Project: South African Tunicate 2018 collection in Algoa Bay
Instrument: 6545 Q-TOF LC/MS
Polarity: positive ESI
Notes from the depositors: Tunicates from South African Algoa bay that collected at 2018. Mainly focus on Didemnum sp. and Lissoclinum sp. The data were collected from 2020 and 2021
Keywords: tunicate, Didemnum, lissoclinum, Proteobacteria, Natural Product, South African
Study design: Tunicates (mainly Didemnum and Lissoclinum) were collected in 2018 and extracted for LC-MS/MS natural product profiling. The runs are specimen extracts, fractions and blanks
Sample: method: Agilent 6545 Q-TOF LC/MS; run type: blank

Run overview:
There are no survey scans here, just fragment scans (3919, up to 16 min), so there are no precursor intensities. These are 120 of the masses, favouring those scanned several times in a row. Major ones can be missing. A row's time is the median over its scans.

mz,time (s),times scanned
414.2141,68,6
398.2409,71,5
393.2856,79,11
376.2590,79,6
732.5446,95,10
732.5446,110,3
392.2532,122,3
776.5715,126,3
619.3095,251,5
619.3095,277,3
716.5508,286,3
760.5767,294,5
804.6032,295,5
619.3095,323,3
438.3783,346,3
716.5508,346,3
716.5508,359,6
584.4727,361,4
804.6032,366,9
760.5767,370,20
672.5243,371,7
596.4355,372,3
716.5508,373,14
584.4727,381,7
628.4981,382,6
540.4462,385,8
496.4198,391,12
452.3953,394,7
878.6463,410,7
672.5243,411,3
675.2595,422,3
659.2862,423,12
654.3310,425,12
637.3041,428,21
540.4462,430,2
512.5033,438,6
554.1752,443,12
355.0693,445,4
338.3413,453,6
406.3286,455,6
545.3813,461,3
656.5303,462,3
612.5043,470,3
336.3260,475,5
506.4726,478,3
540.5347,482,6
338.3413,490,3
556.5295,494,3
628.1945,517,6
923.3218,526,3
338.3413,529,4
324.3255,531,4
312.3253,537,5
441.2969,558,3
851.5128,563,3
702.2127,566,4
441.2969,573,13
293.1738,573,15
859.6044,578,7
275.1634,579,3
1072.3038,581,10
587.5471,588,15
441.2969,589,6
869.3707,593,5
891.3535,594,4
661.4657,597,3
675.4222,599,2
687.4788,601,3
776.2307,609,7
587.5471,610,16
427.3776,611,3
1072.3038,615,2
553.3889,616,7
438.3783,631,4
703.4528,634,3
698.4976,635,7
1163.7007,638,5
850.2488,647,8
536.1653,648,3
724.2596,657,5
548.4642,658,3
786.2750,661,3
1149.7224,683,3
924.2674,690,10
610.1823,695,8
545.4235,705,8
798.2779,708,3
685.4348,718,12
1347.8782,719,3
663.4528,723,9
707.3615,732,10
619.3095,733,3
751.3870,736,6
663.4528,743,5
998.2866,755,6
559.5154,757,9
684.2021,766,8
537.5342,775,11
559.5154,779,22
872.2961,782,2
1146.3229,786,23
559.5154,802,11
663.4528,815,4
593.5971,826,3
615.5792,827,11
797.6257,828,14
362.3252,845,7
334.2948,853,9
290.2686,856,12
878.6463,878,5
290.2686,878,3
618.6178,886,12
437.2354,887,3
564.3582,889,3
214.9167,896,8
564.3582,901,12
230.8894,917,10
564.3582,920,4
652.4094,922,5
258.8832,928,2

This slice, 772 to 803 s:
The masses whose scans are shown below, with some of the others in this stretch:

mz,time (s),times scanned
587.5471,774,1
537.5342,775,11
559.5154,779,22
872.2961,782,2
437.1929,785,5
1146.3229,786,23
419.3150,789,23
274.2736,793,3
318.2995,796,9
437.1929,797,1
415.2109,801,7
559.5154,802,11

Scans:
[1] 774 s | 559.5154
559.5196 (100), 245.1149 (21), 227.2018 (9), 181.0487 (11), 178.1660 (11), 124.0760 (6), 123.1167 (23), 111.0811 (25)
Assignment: Ion formula probably C34H68N2NaO2+. Another ion of the same compound would help confirm this. Estimated probability 0.71.
Fragment ions:
- 111.0811: C7H11O+
- 123.1167: C9H15+
- 124.0760: C7H10NO+
- 559.5196: precursor

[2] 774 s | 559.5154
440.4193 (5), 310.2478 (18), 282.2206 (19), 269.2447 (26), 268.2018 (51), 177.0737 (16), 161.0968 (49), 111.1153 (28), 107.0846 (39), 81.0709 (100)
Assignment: Ion formula probably C34H68N2NaO2+. Another ion of the same compound would help confirm this.

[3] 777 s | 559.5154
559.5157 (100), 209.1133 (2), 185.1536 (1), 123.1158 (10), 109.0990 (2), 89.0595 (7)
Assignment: Likely formula C34H68N2O2 ([M+Na]+, ion C34H68N2NaO2+). Another ion of the same compound would help confirm this. Estimated probability 0.75.
Fragment ions:
- 123.1158: C9H15+
- 185.1536: C11H21O2+
- 559.5157: precursor

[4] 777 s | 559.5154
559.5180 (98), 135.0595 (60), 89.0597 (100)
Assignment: Likely formula C34H68N2O2 ([M+Na]+, ion C34H68N2NaO2+). Another ion of the same compound would help confirm this. Estimated probability 0.88.

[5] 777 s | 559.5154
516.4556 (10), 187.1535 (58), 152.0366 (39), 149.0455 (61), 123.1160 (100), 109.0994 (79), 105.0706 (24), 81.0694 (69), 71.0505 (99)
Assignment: Likely formula C34H68N2O2 ([M+Na]+, ion C34H68N2NaO2+). Another ion of the same compound would help confirm this. Estimated probability 0.74.
Fragment ions:
- 81.0694: C6H9+
- 105.0706: C8H9+
- 123.1160: C9H15+

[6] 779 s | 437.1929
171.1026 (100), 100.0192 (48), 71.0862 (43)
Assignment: Ion formula probably C24H30NaO6+. This scan alone may not settle the call.

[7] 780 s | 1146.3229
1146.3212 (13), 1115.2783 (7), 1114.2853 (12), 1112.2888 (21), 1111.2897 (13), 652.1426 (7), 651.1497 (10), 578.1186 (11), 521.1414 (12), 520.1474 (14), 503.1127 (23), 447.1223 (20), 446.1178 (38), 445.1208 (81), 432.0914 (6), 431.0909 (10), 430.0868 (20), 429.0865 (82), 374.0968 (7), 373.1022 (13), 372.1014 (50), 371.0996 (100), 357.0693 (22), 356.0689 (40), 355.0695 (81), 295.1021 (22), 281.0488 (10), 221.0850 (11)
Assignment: Reads as siloxane background ion. This scan alone may not settle the call. Estimated probability 0.93.

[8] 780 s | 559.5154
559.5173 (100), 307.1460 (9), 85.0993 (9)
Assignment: The ion is C34H68N2NaO2+. Another ion of the same compound would help confirm this.

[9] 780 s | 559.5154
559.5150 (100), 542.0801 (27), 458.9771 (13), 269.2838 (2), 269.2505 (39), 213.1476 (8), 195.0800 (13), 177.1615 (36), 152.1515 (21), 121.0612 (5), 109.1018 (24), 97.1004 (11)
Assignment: Ion formula probably C34H68N2NaO2+. Another ion of the same compound would help confirm this.

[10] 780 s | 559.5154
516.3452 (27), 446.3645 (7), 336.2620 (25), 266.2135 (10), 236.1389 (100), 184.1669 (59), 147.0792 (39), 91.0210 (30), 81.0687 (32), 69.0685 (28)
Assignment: Ion formula probably C34H68N2NaO2+. Another ion of the same compound would help confirm this.

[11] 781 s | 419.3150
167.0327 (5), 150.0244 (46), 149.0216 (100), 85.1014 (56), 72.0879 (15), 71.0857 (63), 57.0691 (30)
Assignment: The ion is C26H43O4+. This scan alone may not settle the call. Some main peaks are unassigned, so the spectrum may be mixed.

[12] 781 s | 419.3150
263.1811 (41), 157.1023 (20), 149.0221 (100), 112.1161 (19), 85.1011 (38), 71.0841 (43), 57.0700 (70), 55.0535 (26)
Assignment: The ion is C26H43O4+. This scan alone may not settle the call.

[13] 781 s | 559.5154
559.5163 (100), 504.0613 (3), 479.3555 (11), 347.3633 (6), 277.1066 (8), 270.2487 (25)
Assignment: Ion formula probably C34H68N2NaO2+. Another ion of the same compound would help confirm this.

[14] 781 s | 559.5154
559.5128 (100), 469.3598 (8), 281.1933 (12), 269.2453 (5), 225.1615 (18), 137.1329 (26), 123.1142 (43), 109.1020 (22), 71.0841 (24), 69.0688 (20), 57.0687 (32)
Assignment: Small ions: 137.1329 C10H17+, 109.1020 C8H13+.

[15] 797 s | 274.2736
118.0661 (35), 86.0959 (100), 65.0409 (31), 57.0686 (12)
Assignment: Likely formula C16H35NO2 ([M+H]+, ion C16H36NO2+). Estimated probability 0.73.
Fragment ions:
- 86.0959: C5H12N+

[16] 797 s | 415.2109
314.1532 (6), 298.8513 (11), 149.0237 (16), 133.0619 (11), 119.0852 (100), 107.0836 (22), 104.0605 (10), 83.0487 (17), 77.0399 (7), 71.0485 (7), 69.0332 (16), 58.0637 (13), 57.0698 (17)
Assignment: Ion formula probably C24H31O6+. Estimated probability 0.53.
Fragment ions:
- 57.0698: C4H9+
- 69.0332: C4H5O+
- 71.0485: C4H7O+
- 83.0487: C5H7O+
- 119.0852: C9H11+
- 149.0237: C8H5O3+

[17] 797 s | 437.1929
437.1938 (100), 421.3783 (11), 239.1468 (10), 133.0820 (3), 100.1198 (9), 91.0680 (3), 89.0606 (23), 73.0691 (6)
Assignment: Ion formula probably C24H30NaO6+. This scan alone may not settle the call.

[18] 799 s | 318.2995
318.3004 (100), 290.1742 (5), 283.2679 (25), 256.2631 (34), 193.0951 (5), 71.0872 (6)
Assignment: The ion is C18H40NO3+.

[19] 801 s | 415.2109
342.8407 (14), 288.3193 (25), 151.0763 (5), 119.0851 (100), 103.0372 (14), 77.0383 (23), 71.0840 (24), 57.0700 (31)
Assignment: Small ions: 119.0851 C9H11+, 77.0383 C6H5+, 57.0700 C4H9+.

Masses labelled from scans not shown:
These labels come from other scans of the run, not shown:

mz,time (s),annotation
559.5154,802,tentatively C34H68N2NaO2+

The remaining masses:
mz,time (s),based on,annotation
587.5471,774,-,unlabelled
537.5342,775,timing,probably [M+H]+ of the molecule that gives 559.5154 (C34H68N2O2)
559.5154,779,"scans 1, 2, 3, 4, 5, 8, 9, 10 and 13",probably C34H68N2O2 [M+Na]+
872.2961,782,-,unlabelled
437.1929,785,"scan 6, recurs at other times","tentatively C24H30NaO6+ (perhaps background, or a peak's tail)"
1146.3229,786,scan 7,probably a siloxane background ion
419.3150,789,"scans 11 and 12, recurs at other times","probably C26H43O4+ (the spectrum may be mixed) (perhaps background, or a peak's tail)"
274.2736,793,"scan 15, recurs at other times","probably C16H35NO2 [M+H]+ (perhaps background, or a peak's tail)"
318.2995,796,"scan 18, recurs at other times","probably C18H40NO3+ (perhaps background, or a peak's tail)"
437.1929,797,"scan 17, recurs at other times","tentatively C24H30NaO6+ (perhaps background, or a peak's tail)"
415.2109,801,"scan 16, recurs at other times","tentatively C24H31O6+ (perhaps background, or a peak's tail)"

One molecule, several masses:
- At 779 s, 2 masses probably come from one molecule, C34H68N2O2: 559.5154 [M+Na]+ and 537.5342 [M+H]+.